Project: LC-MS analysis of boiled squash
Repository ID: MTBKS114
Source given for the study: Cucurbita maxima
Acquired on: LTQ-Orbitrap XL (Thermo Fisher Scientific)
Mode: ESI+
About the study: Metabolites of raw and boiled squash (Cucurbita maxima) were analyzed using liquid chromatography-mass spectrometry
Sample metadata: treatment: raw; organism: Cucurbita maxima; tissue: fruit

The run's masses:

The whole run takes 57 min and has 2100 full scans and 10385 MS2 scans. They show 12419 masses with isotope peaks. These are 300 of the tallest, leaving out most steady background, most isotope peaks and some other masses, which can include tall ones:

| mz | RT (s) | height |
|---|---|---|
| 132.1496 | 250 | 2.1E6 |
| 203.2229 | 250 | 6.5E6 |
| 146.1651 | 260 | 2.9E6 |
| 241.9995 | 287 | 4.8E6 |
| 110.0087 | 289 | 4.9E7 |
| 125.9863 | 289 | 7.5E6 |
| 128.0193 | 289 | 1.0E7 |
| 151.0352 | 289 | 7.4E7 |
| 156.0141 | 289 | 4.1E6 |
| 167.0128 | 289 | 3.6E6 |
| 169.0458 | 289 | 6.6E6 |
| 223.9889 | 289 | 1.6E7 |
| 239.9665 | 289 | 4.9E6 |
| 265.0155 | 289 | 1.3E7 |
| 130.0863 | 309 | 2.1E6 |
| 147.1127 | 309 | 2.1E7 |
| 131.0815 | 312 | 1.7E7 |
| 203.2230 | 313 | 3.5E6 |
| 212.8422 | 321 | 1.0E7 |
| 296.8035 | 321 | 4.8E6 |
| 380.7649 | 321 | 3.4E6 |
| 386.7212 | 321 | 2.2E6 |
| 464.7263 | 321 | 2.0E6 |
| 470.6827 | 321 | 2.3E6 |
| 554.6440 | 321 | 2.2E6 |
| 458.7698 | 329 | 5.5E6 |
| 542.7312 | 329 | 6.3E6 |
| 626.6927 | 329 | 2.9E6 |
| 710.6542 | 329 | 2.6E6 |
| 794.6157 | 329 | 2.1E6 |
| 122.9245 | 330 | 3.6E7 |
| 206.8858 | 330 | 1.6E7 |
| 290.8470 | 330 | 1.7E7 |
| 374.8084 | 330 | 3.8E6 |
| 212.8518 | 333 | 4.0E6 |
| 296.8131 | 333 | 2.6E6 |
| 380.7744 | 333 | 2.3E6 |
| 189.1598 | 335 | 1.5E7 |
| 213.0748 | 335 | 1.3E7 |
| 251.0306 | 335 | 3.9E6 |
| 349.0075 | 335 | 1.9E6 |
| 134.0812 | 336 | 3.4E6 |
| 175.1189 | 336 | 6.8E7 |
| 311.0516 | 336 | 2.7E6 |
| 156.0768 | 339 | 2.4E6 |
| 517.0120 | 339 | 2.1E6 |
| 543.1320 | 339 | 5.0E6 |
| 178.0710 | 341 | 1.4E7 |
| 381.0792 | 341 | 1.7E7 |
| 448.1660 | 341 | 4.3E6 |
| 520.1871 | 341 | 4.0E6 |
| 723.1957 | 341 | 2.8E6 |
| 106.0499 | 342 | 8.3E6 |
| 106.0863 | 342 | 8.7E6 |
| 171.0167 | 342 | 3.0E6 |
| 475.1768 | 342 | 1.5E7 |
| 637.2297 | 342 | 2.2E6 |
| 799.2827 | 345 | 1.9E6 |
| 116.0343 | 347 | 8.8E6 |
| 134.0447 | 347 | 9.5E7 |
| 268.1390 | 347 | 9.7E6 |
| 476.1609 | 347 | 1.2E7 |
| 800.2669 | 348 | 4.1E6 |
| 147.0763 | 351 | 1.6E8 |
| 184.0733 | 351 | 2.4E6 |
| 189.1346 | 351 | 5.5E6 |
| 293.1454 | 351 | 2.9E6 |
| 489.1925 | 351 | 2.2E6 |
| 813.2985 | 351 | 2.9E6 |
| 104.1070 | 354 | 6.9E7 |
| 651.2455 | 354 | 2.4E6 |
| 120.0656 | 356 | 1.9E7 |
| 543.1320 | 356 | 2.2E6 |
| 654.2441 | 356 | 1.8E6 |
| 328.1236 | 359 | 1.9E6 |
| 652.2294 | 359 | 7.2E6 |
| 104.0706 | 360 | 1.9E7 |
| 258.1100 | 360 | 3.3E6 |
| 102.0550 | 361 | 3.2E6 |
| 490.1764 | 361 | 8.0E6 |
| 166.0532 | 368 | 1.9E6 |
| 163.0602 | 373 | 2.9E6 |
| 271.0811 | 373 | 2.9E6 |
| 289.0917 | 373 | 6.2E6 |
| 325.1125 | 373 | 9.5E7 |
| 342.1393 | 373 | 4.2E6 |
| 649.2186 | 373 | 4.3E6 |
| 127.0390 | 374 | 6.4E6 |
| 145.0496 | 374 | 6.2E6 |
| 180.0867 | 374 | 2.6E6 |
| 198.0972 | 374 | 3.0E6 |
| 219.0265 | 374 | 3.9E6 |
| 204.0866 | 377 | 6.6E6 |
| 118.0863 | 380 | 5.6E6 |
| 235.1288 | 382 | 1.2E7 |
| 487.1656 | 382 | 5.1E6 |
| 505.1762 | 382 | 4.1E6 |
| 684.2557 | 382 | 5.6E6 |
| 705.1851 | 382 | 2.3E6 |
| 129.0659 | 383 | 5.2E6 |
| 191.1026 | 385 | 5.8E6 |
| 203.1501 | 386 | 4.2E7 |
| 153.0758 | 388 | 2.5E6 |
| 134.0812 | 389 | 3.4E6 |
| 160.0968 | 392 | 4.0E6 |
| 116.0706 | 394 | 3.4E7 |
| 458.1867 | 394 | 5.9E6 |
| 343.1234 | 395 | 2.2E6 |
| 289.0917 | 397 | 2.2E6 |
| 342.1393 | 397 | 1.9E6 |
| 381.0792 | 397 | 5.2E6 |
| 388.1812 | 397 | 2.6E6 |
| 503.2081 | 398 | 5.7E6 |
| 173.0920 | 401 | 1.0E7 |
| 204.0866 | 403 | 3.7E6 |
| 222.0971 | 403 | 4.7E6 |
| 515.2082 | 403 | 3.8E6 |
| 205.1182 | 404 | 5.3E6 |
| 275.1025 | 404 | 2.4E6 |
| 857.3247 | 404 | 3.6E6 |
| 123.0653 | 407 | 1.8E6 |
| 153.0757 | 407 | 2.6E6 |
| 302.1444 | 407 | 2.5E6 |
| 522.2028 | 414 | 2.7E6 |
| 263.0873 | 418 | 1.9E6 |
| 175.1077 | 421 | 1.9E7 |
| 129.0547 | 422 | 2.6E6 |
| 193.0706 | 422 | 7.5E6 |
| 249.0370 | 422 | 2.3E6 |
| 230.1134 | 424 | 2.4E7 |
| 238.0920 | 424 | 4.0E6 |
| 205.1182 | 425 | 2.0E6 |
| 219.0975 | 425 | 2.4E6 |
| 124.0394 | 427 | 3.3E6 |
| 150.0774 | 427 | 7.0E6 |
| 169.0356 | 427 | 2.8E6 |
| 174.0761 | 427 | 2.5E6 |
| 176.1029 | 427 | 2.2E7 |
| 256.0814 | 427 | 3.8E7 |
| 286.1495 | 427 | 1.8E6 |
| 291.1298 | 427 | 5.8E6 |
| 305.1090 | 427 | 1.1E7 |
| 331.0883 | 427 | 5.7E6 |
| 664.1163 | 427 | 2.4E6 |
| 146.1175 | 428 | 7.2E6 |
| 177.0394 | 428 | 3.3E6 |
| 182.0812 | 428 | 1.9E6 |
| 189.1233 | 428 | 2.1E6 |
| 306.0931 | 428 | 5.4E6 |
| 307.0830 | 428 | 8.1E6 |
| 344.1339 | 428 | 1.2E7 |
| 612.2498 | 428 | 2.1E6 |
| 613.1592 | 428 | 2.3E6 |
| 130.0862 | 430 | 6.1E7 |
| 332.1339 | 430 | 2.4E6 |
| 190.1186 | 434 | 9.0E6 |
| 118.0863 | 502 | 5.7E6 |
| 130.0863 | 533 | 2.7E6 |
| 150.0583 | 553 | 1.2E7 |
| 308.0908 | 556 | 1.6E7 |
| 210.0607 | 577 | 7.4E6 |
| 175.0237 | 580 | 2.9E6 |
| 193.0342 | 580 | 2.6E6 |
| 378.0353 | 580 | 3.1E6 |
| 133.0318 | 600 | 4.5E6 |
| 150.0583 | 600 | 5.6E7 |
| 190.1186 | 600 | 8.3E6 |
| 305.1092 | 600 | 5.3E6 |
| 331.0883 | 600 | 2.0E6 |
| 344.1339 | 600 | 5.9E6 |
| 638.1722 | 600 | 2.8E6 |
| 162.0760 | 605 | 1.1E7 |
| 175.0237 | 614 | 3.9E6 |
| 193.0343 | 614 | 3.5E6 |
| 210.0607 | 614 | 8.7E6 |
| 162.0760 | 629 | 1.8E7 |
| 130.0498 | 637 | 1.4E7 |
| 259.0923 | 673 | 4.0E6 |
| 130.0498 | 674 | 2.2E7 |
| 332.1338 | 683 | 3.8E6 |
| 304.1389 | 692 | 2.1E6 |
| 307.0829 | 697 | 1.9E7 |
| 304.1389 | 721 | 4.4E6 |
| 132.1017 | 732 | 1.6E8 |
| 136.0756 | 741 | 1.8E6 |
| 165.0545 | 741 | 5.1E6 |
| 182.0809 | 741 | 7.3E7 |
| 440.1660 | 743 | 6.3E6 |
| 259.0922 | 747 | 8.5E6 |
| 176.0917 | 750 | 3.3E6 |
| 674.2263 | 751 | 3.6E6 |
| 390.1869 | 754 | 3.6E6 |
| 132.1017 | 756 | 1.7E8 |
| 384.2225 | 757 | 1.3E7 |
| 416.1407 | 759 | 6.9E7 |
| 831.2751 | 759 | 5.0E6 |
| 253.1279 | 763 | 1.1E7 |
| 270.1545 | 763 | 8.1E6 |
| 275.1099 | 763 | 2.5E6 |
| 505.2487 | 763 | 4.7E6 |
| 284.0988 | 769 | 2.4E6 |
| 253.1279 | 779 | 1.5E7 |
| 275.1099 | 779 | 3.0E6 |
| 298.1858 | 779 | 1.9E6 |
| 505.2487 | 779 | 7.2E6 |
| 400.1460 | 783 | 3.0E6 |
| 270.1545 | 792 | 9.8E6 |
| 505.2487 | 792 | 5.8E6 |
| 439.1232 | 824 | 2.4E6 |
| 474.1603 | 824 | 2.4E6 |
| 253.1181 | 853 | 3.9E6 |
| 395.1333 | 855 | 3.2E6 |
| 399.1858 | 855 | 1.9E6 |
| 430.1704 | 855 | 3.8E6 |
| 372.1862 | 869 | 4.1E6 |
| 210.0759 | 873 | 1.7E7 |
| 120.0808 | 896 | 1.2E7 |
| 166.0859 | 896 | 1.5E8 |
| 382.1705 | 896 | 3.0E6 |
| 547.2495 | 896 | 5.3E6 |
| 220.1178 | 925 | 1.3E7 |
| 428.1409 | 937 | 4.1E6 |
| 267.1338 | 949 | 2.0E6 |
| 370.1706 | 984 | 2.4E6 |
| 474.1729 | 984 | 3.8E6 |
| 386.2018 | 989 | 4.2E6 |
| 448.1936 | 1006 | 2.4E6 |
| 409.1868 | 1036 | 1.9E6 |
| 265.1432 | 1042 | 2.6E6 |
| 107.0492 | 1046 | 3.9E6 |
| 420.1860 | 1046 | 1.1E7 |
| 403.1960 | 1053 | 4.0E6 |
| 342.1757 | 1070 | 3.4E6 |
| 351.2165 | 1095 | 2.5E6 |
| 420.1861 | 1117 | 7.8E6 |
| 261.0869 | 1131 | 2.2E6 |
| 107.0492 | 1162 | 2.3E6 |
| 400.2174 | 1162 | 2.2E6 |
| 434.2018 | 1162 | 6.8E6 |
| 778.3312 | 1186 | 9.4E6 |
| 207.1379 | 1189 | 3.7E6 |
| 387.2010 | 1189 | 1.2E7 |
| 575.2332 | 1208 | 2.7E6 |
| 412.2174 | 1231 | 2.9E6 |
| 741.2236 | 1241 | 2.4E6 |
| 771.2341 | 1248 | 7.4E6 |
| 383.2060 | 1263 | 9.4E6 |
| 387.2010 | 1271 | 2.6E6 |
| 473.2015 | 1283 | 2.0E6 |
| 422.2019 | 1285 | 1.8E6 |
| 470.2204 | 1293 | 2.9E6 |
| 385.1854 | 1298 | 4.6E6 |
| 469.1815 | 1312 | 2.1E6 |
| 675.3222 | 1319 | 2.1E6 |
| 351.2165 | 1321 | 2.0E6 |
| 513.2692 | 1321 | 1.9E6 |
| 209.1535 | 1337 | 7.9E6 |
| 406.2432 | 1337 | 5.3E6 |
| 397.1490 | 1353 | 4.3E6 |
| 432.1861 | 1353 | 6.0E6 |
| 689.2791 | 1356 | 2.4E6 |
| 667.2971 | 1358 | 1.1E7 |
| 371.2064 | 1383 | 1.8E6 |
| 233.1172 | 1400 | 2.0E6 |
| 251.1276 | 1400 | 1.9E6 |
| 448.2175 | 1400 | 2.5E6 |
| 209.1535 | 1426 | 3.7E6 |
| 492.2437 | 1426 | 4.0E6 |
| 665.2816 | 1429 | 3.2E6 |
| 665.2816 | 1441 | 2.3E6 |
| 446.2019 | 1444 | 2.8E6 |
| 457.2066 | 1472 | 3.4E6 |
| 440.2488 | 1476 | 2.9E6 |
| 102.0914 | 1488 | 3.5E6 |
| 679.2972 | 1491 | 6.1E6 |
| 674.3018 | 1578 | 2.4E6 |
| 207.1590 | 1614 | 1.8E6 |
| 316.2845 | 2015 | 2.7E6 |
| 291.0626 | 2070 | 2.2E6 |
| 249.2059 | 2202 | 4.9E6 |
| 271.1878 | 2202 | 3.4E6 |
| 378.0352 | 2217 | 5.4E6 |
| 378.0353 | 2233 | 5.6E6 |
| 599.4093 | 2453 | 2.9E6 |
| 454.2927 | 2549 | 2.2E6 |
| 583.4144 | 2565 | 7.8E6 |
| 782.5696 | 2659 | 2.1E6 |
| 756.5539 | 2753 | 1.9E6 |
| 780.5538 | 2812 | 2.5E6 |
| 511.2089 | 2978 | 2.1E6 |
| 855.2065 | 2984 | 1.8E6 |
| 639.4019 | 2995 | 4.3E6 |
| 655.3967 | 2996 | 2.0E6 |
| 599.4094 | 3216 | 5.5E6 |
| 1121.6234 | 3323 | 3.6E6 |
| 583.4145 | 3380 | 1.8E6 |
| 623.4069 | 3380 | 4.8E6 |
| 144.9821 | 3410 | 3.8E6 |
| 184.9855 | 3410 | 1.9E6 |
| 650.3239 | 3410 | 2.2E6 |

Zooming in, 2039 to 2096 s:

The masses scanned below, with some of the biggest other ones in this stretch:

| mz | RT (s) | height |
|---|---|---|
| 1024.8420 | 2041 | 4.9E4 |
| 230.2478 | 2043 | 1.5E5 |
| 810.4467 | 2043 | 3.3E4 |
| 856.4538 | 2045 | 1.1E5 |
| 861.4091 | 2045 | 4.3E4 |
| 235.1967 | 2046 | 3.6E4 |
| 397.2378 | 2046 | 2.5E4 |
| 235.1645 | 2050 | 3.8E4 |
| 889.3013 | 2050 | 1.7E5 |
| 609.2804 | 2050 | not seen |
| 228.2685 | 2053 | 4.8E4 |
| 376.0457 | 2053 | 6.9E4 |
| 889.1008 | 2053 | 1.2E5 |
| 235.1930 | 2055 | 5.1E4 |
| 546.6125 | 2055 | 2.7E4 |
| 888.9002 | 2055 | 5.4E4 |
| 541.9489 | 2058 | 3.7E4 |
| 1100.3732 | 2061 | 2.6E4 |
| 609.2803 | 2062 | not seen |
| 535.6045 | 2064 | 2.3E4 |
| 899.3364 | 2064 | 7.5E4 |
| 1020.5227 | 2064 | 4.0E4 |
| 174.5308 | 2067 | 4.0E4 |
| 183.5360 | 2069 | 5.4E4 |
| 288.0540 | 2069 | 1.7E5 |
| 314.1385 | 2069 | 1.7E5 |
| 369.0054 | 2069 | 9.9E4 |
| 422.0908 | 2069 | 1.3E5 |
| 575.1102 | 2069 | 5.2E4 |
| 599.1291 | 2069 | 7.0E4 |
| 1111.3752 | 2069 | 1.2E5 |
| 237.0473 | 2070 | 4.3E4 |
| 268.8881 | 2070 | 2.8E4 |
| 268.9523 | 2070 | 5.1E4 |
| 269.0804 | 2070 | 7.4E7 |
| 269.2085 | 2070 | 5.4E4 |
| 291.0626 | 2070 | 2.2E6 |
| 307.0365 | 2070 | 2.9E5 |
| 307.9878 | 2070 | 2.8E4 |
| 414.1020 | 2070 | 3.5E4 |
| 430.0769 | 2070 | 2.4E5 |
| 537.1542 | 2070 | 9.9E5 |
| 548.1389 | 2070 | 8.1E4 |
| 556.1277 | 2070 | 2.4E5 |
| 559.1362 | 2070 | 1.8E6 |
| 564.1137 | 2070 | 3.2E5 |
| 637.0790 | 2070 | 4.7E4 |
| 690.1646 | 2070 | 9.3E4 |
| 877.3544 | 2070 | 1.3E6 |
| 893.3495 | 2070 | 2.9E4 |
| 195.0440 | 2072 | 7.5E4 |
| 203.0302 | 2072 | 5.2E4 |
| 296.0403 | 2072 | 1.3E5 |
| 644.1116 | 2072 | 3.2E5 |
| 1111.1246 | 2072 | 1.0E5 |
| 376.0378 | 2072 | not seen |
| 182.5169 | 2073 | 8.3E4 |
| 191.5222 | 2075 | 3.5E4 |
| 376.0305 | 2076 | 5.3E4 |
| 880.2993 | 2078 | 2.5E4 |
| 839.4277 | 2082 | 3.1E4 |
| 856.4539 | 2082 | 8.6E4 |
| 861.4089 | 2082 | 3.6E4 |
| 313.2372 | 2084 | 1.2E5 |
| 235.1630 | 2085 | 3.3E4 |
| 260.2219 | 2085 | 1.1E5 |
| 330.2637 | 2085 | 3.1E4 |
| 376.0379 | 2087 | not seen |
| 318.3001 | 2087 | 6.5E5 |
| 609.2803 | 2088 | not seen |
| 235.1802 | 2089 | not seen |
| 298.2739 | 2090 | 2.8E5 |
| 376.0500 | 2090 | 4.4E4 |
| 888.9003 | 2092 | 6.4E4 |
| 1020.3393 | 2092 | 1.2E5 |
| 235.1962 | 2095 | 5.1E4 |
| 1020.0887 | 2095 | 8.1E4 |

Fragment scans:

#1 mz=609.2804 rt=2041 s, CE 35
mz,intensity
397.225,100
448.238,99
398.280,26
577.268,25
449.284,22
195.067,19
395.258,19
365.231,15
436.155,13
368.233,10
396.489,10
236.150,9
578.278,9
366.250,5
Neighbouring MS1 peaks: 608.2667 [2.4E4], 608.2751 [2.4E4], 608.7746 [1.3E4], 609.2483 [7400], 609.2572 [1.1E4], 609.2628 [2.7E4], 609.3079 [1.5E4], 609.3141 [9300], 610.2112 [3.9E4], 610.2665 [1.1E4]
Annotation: Tentative composition C33H41N2O9+.
Peaks:
- m/z 449.284 C28H37N2O3+
- m/z 236.150 C10H22NO5+
Ranked candidates for C33H40N2O9 [M+H]+:
- 0.23 Methoserpidine, COC(=O)C1C2CC3c4[nH]c5ccc(OC)cc5c4CCN3CC2CC(OC(=O)c2cc(OC)c(OC)c(OC)c2)C1OC
- 0.03 Reserpine, COC(=O)C1C2CC3c4[nH]c5cc(OC)ccc5c4CCN3CC2CC(OC(=O)c2cc(OC)c(OC)c(OC)c2)C1OC
- 0.74 other

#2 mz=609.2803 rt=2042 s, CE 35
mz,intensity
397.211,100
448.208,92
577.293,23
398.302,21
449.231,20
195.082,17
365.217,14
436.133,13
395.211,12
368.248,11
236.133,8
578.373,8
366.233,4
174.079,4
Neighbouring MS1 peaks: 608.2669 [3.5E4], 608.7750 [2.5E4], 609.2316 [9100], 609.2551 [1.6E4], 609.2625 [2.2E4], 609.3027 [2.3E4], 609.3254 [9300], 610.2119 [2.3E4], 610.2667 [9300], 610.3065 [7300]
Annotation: Tentatively Reserpine, COC(=O)C1C2CC3c4[nH]c5cc(OC)ccc5c4CCN3CC2CC(OC(=O)c2cc(OC)c(OC)c(OC)c2)C1OC (C33H40N2O9, [M+H]+).
Peaks:
- m/z 397.211 C23H29N2O4+
- m/z 395.211 C27H27N2O+
- m/z 365.217 C17H33O8+
- m/z 195.082 C14H11O+
Ranked candidates for C33H40N2O9 [M+H]+:
- 0.56 Reserpine, COC(=O)C1C2CC3c4[nH]c5cc(OC)ccc5c4CCN3CC2CC(OC(=O)c2cc(OC)c(OC)c(OC)c2)C1OC
- 0.25 Methoserpidine, COC(=O)C1C2CC3c4[nH]c5ccc(OC)cc5c4CCN3CC2CC(OC(=O)c2cc(OC)c(OC)c(OC)c2)C1OC
- 0.19 other

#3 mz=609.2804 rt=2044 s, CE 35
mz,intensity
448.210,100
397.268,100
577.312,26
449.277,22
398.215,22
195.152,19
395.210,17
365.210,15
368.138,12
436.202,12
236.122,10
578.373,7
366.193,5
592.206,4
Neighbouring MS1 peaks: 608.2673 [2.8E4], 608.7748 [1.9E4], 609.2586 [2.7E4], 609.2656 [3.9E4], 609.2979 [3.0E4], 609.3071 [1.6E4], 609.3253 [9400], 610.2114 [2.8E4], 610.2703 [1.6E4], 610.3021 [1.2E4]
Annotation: [M+H]+ of C33H40N2O9; probably Reserpine, COC(=O)C1C2CC3c4[nH]c5cc(OC)ccc5c4CCN3CC2CC(OC(=O)c2cc(OC)c(OC)c(OC)c2)C1OC or a near isomer. A better scan would help confirm this.
Peaks:
- m/z 448.210 C27H30NO5+
- m/z 366.193 C19H28NO6+
Ranked candidates for C33H40N2O9 [M+H]+:
- 0.40 Reserpine, COC(=O)C1C2CC3c4[nH]c5cc(OC)ccc5c4CCN3CC2CC(OC(=O)c2cc(OC)c(OC)c(OC)c2)C1OC
- 0.18 Methoserpidine, COC(=O)C1C2CC3c4[nH]c5ccc(OC)cc5c4CCN3CC2CC(OC(=O)c2cc(OC)c(OC)c(OC)c2)C1OC
- 0.42 other

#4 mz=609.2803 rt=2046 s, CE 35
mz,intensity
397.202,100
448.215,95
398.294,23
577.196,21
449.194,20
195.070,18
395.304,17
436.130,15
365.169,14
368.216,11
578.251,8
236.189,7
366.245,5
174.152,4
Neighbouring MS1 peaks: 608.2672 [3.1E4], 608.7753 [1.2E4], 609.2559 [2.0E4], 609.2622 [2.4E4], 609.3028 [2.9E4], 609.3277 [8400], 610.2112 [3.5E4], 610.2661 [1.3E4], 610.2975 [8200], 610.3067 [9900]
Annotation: Tentatively Reserpine, COC(=O)C1C2CC3c4[nH]c5cc(OC)ccc5c4CCN3CC2CC(OC(=O)c2cc(OC)c(OC)c(OC)c2)C1OC (C33H40N2O9, [M+H]+). A better scan would help confirm this.
Peaks:
- m/z 397.202 C24H29O5+
- m/z 365.169 C18H25N2O6+
Ranked candidates for C33H40N2O9 [M+H]+:
- 0.64 Reserpine, COC(=O)C1C2CC3c4[nH]c5cc(OC)ccc5c4CCN3CC2CC(OC(=O)c2cc(OC)c(OC)c(OC)c2)C1OC
- 0.15 Methoserpidine, COC(=O)C1C2CC3c4[nH]c5ccc(OC)cc5c4CCN3CC2CC(OC(=O)c2cc(OC)c(OC)c(OC)c2)C1OC
- 0.04 COC(=O)C1C(OC)C(OC(=O)c2cc(OC)c(OC)c(OC)c2)CC2CCN3CCc4c([nH]c5cc(OC)ccc45)C3C21
- 0.03 COc1ccc2[nH]c3c(c2c1)CCN1CC2CC(OC(=O)c4cc(OC)c(OC)c(OC)c4)C(OC)C(OC(C)=O)C2CC31
- 0.14 other

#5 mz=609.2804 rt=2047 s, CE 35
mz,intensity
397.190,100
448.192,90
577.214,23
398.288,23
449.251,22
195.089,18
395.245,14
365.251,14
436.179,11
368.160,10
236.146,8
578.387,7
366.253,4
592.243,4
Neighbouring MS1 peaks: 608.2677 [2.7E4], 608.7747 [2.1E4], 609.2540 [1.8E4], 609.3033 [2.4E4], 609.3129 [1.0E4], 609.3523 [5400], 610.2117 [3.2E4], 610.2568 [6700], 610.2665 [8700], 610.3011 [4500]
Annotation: Tentatively Methoserpidine, COC(=O)C1C2CC3c4[nH]c5ccc(OC)cc5c4CCN3CC2CC(OC(=O)c2cc(OC)c(OC)c(OC)c2)C1OC or a related isomer (C33H40N2O9, [M+H]+). A better scan would help confirm this.
Peaks:
- m/z 436.179 C25H26NO6+
- m/z 398.288 C29H36N+
- m/z 397.190 C26H25N2O2+
- m/z 236.146 C17H18N+

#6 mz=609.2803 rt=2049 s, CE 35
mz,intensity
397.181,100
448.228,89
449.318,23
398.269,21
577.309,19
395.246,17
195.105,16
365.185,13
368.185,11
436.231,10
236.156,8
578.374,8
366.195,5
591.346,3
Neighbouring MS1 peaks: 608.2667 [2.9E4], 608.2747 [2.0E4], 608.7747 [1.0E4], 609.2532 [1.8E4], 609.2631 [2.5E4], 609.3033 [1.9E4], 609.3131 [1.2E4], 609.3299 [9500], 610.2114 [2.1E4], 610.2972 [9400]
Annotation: Tentatively Reserpine, COC(=O)C1C2CC3c4[nH]c5cc(OC)ccc5c4CCN3CC2CC(OC(=O)c2cc(OC)c(OC)c(OC)c2)C1OC (C33H40N2O9, [M+H]+). A better scan would help confirm this.
Peaks:
- m/z 448.228 C31H30NO2+
- m/z 398.269 C25H36NO3+
- m/z 397.181 C27H25O3+
- m/z 368.185 C22H26NO4+
- m/z 365.185 C22H25N2O3+
Ranked candidates for C33H40N2O9 [M+H]+:
- 0.65 Reserpine, COC(=O)C1C2CC3c4[nH]c5cc(OC)ccc5c4CCN3CC2CC(OC(=O)c2cc(OC)c(OC)c(OC)c2)C1OC
- 0.15 Methoserpidine, COC(=O)C1C2CC3c4[nH]c5ccc(OC)cc5c4CCN3CC2CC(OC(=O)c2cc(OC)c(OC)c(OC)c2)C1OC
- 0.04 COC(=O)C1C(OC)C(OC(=O)c2cc(OC)c(OC)c(OC)c2)CC2CCN3CCc4c([nH]c5cc(OC)ccc45)C3C21
- 0.03 COc1ccc2[nH]c3c(c2c1)CCN1CC2CC(OC(=O)c4cc(OC)c(OC)c(OC)c4)C(OC)C(OC(C)=O)C2CC31
- 0.13 other

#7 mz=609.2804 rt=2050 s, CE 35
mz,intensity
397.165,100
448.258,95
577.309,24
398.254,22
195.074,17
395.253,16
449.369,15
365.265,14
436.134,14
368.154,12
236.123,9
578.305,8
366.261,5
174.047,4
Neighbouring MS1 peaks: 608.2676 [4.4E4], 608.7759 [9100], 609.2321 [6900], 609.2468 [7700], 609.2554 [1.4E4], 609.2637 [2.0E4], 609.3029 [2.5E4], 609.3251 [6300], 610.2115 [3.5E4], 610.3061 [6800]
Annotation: Tentatively Reserpine, COC(=O)C1C2CC3c4[nH]c5cc(OC)ccc5c4CCN3CC2CC(OC(=O)c2cc(OC)c(OC)c(OC)c2)C1OC (C33H40N2O9, [M+H]+). A better scan would help confirm this.
Peaks:
- m/z 397.165 C23H25O6+
- m/z 395.253 C21H35N2O5+
Ranked candidates for C33H40N2O9 [M+H]+:
- 0.52 Reserpine, COC(=O)C1C2CC3c4[nH]c5cc(OC)ccc5c4CCN3CC2CC(OC(=O)c2cc(OC)c(OC)c(OC)c2)C1OC
- 0.20 Methoserpidine, COC(=O)C1C2CC3c4[nH]c5ccc(OC)cc5c4CCN3CC2CC(OC(=O)c2cc(OC)c(OC)c(OC)c2)C1OC
- 0.28 other

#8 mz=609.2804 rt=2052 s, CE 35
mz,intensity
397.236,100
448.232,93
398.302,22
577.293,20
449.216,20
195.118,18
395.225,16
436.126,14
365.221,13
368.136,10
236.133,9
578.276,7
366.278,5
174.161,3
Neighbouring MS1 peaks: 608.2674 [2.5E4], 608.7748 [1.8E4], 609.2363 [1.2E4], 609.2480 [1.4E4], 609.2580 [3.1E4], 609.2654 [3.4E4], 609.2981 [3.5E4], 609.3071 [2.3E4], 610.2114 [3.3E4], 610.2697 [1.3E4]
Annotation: [M+H]+ of C33H40N2O9; probably Reserpine, COC(=O)C1C2CC3c4[nH]c5cc(OC)ccc5c4CCN3CC2CC(OC(=O)c2cc(OC)c(OC)c(OC)c2)C1OC or a near isomer. A better scan would help confirm this.
Peaks:
- m/z 449.216 C24H33O8+
- m/z 448.232 C24H34NO7+
- m/z 366.278 C25H36NO+
- m/z 365.221 C23H29N2O2+
- m/z 195.118 C15H15+
Ranked candidates for C33H40N2O9 [M+H]+:
- 0.40 Reserpine, COC(=O)C1C2CC3c4[nH]c5cc(OC)ccc5c4CCN3CC2CC(OC(=O)c2cc(OC)c(OC)c(OC)c2)C1OC
- 0.12 Methoserpidine, COC(=O)C1C2CC3c4[nH]c5ccc(OC)cc5c4CCN3CC2CC(OC(=O)c2cc(OC)c(OC)c(OC)c2)C1OC
- 0.48 other

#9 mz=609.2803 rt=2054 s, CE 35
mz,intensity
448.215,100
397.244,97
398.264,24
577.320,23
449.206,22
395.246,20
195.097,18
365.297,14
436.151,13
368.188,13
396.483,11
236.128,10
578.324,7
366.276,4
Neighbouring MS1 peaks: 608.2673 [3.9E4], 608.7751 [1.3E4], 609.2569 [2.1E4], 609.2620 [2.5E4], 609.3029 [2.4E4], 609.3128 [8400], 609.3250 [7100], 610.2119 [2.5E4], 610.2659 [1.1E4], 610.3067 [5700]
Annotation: Tentatively Reserpine, COC(=O)C1C2CC3c4[nH]c5cc(OC)ccc5c4CCN3CC2CC(OC(=O)c2cc(OC)c(OC)c(OC)c2)C1OC (C33H40N2O9, [M+H]+). A better scan would help confirm this.
Peaks:
- m/z 449.206 C26H29N2O5+
- m/z 365.297 C25H37N2+
- m/z 236.128 C13H18NO3+
- m/z 195.097 C6H15N2O5+
Ranked candidates for C33H40N2O9 [M+H]+:
- 0.51 Reserpine, COC(=O)C1C2CC3c4[nH]c5cc(OC)ccc5c4CCN3CC2CC(OC(=O)c2cc(OC)c(OC)c(OC)c2)C1OC
- 0.20 Methoserpidine, COC(=O)C1C2CC3c4[nH]c5ccc(OC)cc5c4CCN3CC2CC(OC(=O)c2cc(OC)c(OC)c(OC)c2)C1OC
- 0.29 other

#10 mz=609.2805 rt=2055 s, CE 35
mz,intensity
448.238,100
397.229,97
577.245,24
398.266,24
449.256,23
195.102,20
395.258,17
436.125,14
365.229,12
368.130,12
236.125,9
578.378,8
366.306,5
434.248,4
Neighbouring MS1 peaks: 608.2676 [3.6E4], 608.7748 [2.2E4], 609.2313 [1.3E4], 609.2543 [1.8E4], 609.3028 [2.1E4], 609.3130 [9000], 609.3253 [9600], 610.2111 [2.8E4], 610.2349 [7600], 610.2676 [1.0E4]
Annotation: Tentatively Reserpine, COC(=O)C1C2CC3c4[nH]c5cc(OC)ccc5c4CCN3CC2CC(OC(=O)c2cc(OC)c(OC)c(OC)c2)C1OC (C33H40N2O9, [M+H]+). A better scan would help confirm this.
Peaks:
- m/z 434.248 C31H32NO+
- m/z 397.229 C27H29N2O+
- m/z 395.258 C26H35O3+
- m/z 195.102 C11H15O3+
Ranked candidates for C33H40N2O9 [M+H]+:
- 0.52 Reserpine, COC(=O)C1C2CC3c4[nH]c5cc(OC)ccc5c4CCN3CC2CC(OC(=O)c2cc(OC)c(OC)c(OC)c2)C1OC
- 0.16 Methoserpidine, COC(=O)C1C2CC3c4[nH]c5ccc(OC)cc5c4CCN3CC2CC(OC(=O)c2cc(OC)c(OC)c(OC)c2)C1OC
- 0.32 other

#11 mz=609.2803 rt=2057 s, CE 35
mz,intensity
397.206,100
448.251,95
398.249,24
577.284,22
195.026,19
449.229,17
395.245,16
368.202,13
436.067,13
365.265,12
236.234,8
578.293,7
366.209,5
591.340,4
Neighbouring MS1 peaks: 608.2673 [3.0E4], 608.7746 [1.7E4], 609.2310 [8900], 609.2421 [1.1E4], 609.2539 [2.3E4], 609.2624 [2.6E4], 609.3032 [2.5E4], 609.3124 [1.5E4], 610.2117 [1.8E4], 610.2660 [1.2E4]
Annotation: Tentatively Reserpine, COC(=O)C1C2CC3c4[nH]c5cc(OC)ccc5c4CCN3CC2CC(OC(=O)c2cc(OC)c(OC)c(OC)c2)C1OC (C33H40N2O9, [M+H]+).
Peaks:
- m/z 398.249 C28H32NO+
- m/z 368.202 C26H26NO+
- m/z 195.026 C4H7N2O7+
Ranked candidates for C33H40N2O9 [M+H]+:
- 0.56 Reserpine, COC(=O)C1C2CC3c4[nH]c5cc(OC)ccc5c4CCN3CC2CC(OC(=O)c2cc(OC)c(OC)c(OC)c2)C1OC
- 0.44 other

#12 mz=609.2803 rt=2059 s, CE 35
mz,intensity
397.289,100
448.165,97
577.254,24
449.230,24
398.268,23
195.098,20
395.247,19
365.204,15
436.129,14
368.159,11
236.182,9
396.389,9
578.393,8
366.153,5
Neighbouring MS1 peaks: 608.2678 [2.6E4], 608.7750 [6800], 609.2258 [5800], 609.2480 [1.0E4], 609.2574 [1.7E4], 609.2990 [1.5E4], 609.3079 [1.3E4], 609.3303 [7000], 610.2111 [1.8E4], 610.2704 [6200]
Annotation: Tentatively Reserpine, COC(=O)C1C2CC3c4[nH]c5cc(OC)ccc5c4CCN3CC2CC(OC(=O)c2cc(OC)c(OC)c(OC)c2)C1OC (C33H40N2O9, [M+H]+). A better scan would help confirm this.
Peaks:
- m/z 577.254 C32H37N2O8+
- m/z 398.268 C25H36NO3+
- m/z 395.247 C28H31N2+
- m/z 366.153 C18H24NO7+
- m/z 195.098 C6H15N2O5+
Ranked candidates for C33H40N2O9 [M+H]+:
- 0.56 Reserpine, COC(=O)C1C2CC3c4[nH]c5cc(OC)ccc5c4CCN3CC2CC(OC(=O)c2cc(OC)c(OC)c(OC)c2)C1OC
- 0.03 Methoserpidine, COC(=O)C1C2CC3c4[nH]c5ccc(OC)cc5c4CCN3CC2CC(OC(=O)c2cc(OC)c(OC)c(OC)c2)C1OC
- 0.41 other

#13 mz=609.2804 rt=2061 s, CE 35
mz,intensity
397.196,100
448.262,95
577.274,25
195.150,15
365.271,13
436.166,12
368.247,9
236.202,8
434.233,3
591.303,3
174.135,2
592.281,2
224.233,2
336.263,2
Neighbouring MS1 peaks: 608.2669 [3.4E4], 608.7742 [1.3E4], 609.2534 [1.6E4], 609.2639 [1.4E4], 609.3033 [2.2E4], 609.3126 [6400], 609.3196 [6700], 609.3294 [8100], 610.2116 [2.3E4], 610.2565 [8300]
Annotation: [M+H]+ of C33H40N2O9, probably Reserpine, COC(=O)C1C2CC3c4[nH]c5cc(OC)ccc5c4CCN3CC2CC(OC(=O)c2cc(OC)c(OC)c(OC)c2)C1OC. A better scan would help confirm this.
Peaks:
- m/z 448.262 C32H34NO+
- m/z 236.202 C15H26NO+
- m/z 195.150 C11H19N2O+
Ranked candidates for C33H40N2O9 [M+H]+:
- 0.72 Reserpine, COC(=O)C1C2CC3c4[nH]c5cc(OC)ccc5c4CCN3CC2CC(OC(=O)c2cc(OC)c(OC)c(OC)c2)C1OC
- 0.09 Methoserpidine, COC(=O)C1C2CC3c4[nH]c5ccc(OC)cc5c4CCN3CC2CC(OC(=O)c2cc(OC)c(OC)c(OC)c2)C1OC
- 0.19 other

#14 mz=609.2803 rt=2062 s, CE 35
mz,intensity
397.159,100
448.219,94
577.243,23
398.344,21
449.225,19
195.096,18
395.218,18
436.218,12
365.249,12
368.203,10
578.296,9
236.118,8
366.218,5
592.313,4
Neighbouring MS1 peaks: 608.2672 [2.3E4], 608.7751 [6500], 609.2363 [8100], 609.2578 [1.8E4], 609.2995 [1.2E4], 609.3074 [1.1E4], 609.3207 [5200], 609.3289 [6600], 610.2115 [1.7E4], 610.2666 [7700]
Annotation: Tentatively Reserpine, COC(=O)C1C2CC3c4[nH]c5cc(OC)ccc5c4CCN3CC2CC(OC(=O)c2cc(OC)c(OC)c(OC)c2)C1OC (C33H40N2O9, [M+H]+). A better scan would help confirm this.
Peaks:
- m/z 397.159 C18H25N2O8+
- m/z 365.249 C25H33O2+
- m/z 195.096 C6H15N2O5+
Ranked candidates for C33H40N2O9 [M+H]+:
- 0.56 Reserpine, COC(=O)C1C2CC3c4[nH]c5cc(OC)ccc5c4CCN3CC2CC(OC(=O)c2cc(OC)c(OC)c(OC)c2)C1OC
- 0.03 Methoserpidine, COC(=O)C1C2CC3c4[nH]c5ccc(OC)cc5c4CCN3CC2CC(OC(=O)c2cc(OC)c(OC)c(OC)c2)C1OC
- 0.41 other

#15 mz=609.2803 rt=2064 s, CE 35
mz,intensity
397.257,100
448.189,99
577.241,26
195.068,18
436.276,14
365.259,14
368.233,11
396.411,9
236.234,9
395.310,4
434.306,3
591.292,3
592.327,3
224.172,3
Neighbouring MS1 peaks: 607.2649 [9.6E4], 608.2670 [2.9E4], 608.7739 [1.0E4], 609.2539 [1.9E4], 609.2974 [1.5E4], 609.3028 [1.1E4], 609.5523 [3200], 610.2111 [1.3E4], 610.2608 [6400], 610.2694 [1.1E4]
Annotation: The ion is C33H41N2O9+.
Peaks:
- m/z 448.189 C30H26NO3+
- m/z 365.259 C24H33N2O+

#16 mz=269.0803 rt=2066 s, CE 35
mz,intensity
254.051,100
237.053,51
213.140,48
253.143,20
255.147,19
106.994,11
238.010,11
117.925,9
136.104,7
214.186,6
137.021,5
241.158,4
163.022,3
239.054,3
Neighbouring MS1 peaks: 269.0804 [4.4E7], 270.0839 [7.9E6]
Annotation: Tentative composition C16H13O4+. A better scan would help confirm this. Some main peaks are unassigned, so the spectrum may be mixed.

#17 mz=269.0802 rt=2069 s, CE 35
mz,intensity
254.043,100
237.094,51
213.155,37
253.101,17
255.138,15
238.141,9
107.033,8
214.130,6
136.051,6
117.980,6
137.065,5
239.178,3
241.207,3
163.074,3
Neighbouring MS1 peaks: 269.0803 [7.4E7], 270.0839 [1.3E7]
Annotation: Tentative composition C16H13O4+. A better scan would help confirm this. Some main peaks are unassigned, so the spectrum may be mixed.

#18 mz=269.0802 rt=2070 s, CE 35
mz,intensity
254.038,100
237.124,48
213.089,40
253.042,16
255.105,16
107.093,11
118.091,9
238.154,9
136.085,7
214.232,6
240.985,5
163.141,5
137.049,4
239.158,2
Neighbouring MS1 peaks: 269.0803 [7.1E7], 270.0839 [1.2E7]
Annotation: Tentative composition C16H13O4+. A better scan would help confirm this. Some main peaks are unassigned, so the spectrum may be mixed.

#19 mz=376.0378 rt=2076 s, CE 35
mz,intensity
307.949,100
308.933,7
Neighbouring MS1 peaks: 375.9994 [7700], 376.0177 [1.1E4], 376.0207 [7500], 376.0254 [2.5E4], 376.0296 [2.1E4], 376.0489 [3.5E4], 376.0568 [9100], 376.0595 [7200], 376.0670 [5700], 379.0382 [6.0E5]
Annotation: Tentative composition C15H17Cl3N3O2+. A better scan would help confirm this. Some main peaks are unassigned, so the spectrum may be mixed.

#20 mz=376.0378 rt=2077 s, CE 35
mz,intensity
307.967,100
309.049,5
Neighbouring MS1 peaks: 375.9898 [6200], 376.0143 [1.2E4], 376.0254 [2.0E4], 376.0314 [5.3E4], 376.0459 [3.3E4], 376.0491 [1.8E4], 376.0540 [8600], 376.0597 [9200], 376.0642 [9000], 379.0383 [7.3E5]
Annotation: Tentatively Prochloraz, CCCN(CCOc1c(Cl)cc(Cl)cc1Cl)C(=O)n1ccnc1 (C15H16Cl3N3O2, [M+H]+). A better scan would help confirm this.
Ranked candidates for C15H16Cl3N3O2 [M+H]+:
- 0.59 Prochloraz, CCCN(CCOc1c(Cl)cc(Cl)cc1Cl)C(=O)n1ccnc1
- 0.41 other

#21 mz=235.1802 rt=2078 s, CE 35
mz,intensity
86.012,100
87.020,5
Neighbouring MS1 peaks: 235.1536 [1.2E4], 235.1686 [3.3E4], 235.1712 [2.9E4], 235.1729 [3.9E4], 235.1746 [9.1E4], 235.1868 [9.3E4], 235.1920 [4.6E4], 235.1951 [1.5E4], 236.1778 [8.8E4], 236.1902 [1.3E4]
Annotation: Tentative composition C14H23N2O+. Some main peaks are unassigned, so the spectrum may be mixed.

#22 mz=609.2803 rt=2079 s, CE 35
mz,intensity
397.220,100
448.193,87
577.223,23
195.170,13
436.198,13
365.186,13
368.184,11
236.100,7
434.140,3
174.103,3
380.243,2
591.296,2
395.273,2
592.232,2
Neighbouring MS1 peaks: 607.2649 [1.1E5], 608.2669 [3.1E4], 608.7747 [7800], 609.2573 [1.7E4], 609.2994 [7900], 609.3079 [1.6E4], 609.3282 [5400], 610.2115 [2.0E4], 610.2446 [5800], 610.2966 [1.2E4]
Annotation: Tentatively Reserpine, COC(=O)C1C2CC3c4[nH]c5cc(OC)ccc5c4CCN3CC2CC(OC(=O)c2cc(OC)c(OC)c(OC)c2)C1OC or a related isomer (C33H40N2O9, [M+H]+).
Peaks:
- m/z 436.198 C22H30NO8+
- m/z 368.184 C22H26NO4+
- m/z 365.186 C22H25N2O3+
Ranked candidates for C33H40N2O9 [M+H]+:
- 0.44 Reserpine, COC(=O)C1C2CC3c4[nH]c5cc(OC)ccc5c4CCN3CC2CC(OC(=O)c2cc(OC)c(OC)c(OC)c2)C1OC
- 0.24 Methoserpidine, COC(=O)C1C2CC3c4[nH]c5ccc(OC)cc5c4CCN3CC2CC(OC(=O)c2cc(OC)c(OC)c(OC)c2)C1OC
- 0.08 COC(=O)C1=C(OC)C(OC(=O)c2cc(OC)c(OC)c(OC)c2)CC2CN3CCC4c5ccc(OC)cc5NC4C3CC12
- 0.03 COC(=O)C1C2CC3c4[nH]c5cc(CO)ccc5c4CCN3CC2CC(OC(=O)c2cc(OC)c(OC)c(OC)c2)C1OC
- 0.21 other

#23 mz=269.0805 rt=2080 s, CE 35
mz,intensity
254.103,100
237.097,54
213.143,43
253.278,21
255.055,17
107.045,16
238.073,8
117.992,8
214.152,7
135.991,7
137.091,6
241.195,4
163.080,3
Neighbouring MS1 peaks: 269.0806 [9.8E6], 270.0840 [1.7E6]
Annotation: Tentative composition C16H13O4+. A better scan would help confirm this. Some main peaks are unassigned, so the spectrum may be mixed.

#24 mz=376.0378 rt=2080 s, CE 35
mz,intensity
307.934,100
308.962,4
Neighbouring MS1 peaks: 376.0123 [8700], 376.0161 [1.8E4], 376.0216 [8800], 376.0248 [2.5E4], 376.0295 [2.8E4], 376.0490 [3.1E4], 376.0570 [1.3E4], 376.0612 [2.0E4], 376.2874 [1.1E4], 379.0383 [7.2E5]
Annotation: Tentative composition C15H17Cl3N3O2+. A better scan would help confirm this. Some main peaks are unassigned, so the spectrum may be mixed.

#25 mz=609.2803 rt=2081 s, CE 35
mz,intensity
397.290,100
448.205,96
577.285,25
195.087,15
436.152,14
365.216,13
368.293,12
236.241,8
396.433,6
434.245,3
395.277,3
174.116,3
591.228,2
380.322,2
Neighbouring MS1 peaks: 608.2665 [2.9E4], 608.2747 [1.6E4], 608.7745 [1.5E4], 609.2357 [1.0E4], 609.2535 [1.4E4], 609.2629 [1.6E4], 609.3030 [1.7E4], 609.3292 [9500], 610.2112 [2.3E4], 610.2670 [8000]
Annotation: Tentatively Reserpine, COC(=O)C1C2CC3c4[nH]c5cc(OC)ccc5c4CCN3CC2CC(OC(=O)c2cc(OC)c(OC)c(OC)c2)C1OC (C33H40N2O9, [M+H]+).
Peaks:
- m/z 397.290 C30H37+
- m/z 365.216 C17H33O8+
- m/z 195.087 C7H15O6+
Ranked candidates for C33H40N2O9 [M+H]+:
- 0.62 Reserpine, COC(=O)C1C2CC3c4[nH]c5cc(OC)ccc5c4CCN3CC2CC(OC(=O)c2cc(OC)c(OC)c(OC)c2)C1OC
- 0.38 other

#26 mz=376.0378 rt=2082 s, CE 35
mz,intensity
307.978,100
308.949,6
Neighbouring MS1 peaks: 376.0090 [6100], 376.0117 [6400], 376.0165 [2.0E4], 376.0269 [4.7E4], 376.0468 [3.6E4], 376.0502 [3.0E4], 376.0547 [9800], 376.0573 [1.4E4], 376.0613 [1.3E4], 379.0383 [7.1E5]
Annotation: Tentative composition C15H17Cl3N3O2+. A better scan would help confirm this.

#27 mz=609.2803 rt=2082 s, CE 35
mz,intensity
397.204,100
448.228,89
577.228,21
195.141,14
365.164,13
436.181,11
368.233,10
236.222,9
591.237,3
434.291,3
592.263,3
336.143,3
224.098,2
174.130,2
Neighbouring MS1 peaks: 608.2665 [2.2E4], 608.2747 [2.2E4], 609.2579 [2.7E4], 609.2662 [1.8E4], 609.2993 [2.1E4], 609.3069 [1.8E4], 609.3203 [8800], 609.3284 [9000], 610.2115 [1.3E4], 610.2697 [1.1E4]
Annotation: Tentatively Reserpine, COC(=O)C1C2CC3c4[nH]c5cc(OC)ccc5c4CCN3CC2CC(OC(=O)c2cc(OC)c(OC)c(OC)c2)C1OC or a related isomer (C33H40N2O9, [M+H]+). Class: Corynanthean-type alkaloids. A better scan would help confirm this.
Peaks:
- m/z 448.228 C31H30NO2+
Ranked candidates for C33H40N2O9 [M+H]+:
- 0.36 Reserpine, COC(=O)C1C2CC3c4[nH]c5cc(OC)ccc5c4CCN3CC2CC(OC(=O)c2cc(OC)c(OC)c(OC)c2)C1OC
- 0.19 Methoserpidine, COC(=O)C1C2CC3c4[nH]c5ccc(OC)cc5c4CCN3CC2CC(OC(=O)c2cc(OC)c(OC)c(OC)c2)C1OC
- 0.07 COC(=O)C1=C(OC)C(OC(=O)c2cc(OC)c(OC)c(OC)c2)CC2CN3CCC4c5ccc(OC)cc5NC4C3CC12
- 0.38 other

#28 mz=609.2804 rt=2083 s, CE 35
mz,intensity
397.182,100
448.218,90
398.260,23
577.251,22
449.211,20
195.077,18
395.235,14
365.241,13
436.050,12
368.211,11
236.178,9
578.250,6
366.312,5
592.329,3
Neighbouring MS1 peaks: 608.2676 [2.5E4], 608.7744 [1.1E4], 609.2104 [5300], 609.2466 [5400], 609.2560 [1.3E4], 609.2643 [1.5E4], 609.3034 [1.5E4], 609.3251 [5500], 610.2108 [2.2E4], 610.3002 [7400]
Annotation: [M+H]+ of C33H40N2O9; probably Reserpine, COC(=O)C1C2CC3c4[nH]c5cc(OC)ccc5c4CCN3CC2CC(OC(=O)c2cc(OC)c(OC)c(OC)c2)C1OC or a near isomer. A better scan would help confirm this.
Peaks:
- m/z 577.251 C32H37N2O8+
- m/z 365.241 C20H33N2O4+
- m/z 195.077 C9H11N2O3+
Ranked candidates for C33H40N2O9 [M+H]+:
- 0.35 Reserpine, COC(=O)C1C2CC3c4[nH]c5cc(OC)ccc5c4CCN3CC2CC(OC(=O)c2cc(OC)c(OC)c(OC)c2)C1OC
- 0.10 Methoserpidine, COC(=O)C1C2CC3c4[nH]c5ccc(OC)cc5c4CCN3CC2CC(OC(=O)c2cc(OC)c(OC)c(OC)c2)C1OC
- 0.55 other

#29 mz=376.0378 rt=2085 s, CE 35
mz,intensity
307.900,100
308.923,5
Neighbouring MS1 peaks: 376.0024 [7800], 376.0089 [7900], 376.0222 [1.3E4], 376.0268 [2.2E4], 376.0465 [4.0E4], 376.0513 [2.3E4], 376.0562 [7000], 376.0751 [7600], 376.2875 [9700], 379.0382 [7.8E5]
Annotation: Tentative composition C15H17Cl3N3O2+. A better scan would help confirm this. Some main peaks are unassigned, so the spectrum may be mixed.

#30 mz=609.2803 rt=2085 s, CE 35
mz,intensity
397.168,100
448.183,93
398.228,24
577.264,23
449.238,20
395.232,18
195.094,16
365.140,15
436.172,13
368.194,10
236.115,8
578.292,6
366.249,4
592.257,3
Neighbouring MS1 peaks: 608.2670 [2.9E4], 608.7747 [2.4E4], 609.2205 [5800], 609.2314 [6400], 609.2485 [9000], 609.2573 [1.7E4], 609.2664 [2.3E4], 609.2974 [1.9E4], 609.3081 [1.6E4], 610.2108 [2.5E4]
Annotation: Tentatively Reserpine, COC(=O)C1C2CC3c4[nH]c5cc(OC)ccc5c4CCN3CC2CC(OC(=O)c2cc(OC)c(OC)c(OC)c2)C1OC or a related isomer (C33H40N2O9, [M+H]+). A better scan would help confirm this.
Peaks:
- m/z 395.232 C24H31N2O3+
- m/z 365.140 C22H21O5+
- m/z 236.115 C9H18NO6+
Ranked candidates for C33H40N2O9 [M+H]+:
- 0.36 Reserpine, COC(=O)C1C2CC3c4[nH]c5cc(OC)ccc5c4CCN3CC2CC(OC(=O)c2cc(OC)c(OC)c(OC)c2)C1OC
- 0.19 Methoserpidine, COC(=O)C1C2CC3c4[nH]c5ccc(OC)cc5c4CCN3CC2CC(OC(=O)c2cc(OC)c(OC)c(OC)c2)C1OC
- 0.07 COC(=O)C1=C(OC)C(OC(=O)c2cc(OC)c(OC)c(OC)c2)CC2CN3CCC4c5ccc(OC)cc5NC4C3CC12
- 0.38 other

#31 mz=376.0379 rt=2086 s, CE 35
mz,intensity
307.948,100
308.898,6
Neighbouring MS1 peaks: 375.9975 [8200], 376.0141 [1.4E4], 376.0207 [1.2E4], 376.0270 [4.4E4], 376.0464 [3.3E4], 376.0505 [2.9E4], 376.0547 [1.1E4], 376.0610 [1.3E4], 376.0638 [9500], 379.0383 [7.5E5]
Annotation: Tentative composition C15H17Cl3N3O2+. A better scan would help confirm this. Some main peaks are unassigned, so the spectrum may be mixed.

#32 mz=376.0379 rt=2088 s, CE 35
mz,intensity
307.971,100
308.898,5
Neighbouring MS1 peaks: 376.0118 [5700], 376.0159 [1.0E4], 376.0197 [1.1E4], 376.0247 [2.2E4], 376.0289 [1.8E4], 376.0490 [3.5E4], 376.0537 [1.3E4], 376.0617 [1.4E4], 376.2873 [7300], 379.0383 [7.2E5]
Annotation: Tentative composition C15H17Cl3N3O2+. A better scan would help confirm this. Some main peaks are unassigned, so the spectrum may be mixed.

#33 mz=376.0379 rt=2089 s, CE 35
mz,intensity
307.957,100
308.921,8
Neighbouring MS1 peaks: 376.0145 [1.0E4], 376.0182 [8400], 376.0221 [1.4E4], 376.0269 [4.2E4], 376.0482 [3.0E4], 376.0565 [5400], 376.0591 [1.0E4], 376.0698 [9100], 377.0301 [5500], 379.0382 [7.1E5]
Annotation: Tentative composition C15H17Cl3N3O2+. A better scan would help confirm this. Some main peaks are unassigned, so the spectrum may be mixed.

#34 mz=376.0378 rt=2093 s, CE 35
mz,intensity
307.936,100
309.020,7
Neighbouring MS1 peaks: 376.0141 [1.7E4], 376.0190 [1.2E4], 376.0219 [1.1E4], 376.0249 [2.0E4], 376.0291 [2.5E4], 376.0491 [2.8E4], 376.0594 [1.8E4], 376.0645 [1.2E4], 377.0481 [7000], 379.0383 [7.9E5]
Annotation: The ion is C15H17Cl3N3O2+. A better scan would help confirm this. Some main peaks are unassigned, so the spectrum may be mixed.

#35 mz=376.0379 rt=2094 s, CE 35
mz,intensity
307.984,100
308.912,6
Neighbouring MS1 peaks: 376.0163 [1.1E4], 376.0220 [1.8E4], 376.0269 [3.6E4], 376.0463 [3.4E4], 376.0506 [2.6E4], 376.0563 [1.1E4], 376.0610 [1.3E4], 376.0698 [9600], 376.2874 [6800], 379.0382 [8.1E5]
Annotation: The ion is C15H17Cl3N3O2+. A better scan would help confirm this. Some main peaks are unassigned, so the spectrum may be mixed.

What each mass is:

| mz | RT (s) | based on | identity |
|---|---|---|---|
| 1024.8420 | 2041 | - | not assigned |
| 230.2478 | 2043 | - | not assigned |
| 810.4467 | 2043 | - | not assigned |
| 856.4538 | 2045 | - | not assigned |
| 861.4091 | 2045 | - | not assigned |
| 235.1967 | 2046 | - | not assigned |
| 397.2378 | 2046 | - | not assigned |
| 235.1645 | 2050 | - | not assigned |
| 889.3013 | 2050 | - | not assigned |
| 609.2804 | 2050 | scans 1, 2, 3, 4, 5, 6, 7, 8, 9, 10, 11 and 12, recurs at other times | likely Reserpine or an isomer, C33H40N2O9 [M+H]+, often an added standard (not in the survey scan, so doubtful) (perhaps background, or a peak's tail) |
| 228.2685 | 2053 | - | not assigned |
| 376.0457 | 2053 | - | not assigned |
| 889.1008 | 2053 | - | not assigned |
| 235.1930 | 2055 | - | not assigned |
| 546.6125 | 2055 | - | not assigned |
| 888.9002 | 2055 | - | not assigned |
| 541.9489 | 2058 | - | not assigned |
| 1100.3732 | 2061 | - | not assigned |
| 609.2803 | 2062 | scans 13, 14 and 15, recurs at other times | likely Reserpine, C33H40N2O9 [M+H]+, often an added standard (not in the survey scan, so doubtful) (perhaps background, or a peak's tail) |
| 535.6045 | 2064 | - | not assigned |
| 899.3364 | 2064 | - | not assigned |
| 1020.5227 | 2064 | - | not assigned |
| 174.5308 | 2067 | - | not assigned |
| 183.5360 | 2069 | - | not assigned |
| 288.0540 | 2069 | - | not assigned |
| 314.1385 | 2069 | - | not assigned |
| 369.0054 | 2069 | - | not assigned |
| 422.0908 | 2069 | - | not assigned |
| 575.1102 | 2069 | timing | probably [2M+K]+ of the molecule that gives 269.0804 (tentatively C16H12O4) |
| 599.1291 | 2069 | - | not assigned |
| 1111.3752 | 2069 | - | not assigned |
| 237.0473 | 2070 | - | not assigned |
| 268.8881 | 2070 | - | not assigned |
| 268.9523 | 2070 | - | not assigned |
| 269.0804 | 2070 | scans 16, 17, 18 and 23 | tentatively C16H13O4+ (the spectrum may be mixed), which with 291.0626, 307.0365, 537.1542, 559.1362 and 575.1102 fits [M+H]+ of C16H12O4 |
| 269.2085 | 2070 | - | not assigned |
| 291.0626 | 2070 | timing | probably [M+Na]+ of the molecule that gives 269.0804 (tentatively C16H12O4) |
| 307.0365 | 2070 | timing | probably [M+K]+ of the molecule that gives 269.0804 (tentatively C16H12O4) |
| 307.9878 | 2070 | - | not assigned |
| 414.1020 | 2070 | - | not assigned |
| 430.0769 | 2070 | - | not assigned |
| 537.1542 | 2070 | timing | probably [2M+H]+ of the molecule that gives 269.0804 (tentatively C16H12O4) |
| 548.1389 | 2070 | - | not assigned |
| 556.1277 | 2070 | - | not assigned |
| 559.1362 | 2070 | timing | probably [2M+Na]+ of the molecule that gives 269.0804 (tentatively C16H12O4) |
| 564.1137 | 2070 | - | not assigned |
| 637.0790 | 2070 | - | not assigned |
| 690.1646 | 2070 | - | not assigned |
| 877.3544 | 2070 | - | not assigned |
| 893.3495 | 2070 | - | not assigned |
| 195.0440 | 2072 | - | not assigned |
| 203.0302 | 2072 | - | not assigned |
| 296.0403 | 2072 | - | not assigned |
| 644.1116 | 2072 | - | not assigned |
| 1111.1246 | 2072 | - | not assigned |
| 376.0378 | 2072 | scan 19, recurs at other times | tentatively C15H17Cl3N3O2+ (the spectrum may be mixed) (not in the survey scan, so doubtful) (perhaps background, or a peak's tail) |
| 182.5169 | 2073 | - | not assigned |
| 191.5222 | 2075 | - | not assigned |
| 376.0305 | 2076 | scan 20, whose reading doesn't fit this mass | not assigned |
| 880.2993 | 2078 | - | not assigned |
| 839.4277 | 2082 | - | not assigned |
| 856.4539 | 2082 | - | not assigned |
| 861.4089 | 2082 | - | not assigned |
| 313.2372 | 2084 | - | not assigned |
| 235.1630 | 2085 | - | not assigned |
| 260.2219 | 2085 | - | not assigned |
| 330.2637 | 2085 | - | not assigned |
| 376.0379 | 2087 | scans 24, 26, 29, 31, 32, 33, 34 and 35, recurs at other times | tentatively C15H17Cl3N3O2+ (the spectrum may be mixed) (not in the survey scan, so doubtful) (perhaps background, or a peak's tail) |
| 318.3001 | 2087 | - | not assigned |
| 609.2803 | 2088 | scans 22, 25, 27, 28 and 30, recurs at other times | likely Reserpine or an isomer, C33H40N2O9 [M+H]+, often an added standard (not in the survey scan, so doubtful) (perhaps background, or a peak's tail) |
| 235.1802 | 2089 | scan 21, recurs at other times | tentatively C14H23N2O+ (the spectrum may be mixed) (not in the survey scan, so doubtful) (perhaps background, or a peak's tail) |
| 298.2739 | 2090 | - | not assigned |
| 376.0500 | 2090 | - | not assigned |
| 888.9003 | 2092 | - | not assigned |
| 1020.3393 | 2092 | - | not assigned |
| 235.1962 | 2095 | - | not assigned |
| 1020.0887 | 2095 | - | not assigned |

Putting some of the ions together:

- At 2070 s, 6 masses probably come from one molecule, C16H12O4: 269.0804 [M+H]+, 291.0626 [M+Na]+, 307.0365 [M+K]+, 537.1542 [2M+H]+, 559.1362 [2M+Na]+ and 575.1102 [2M+K]+.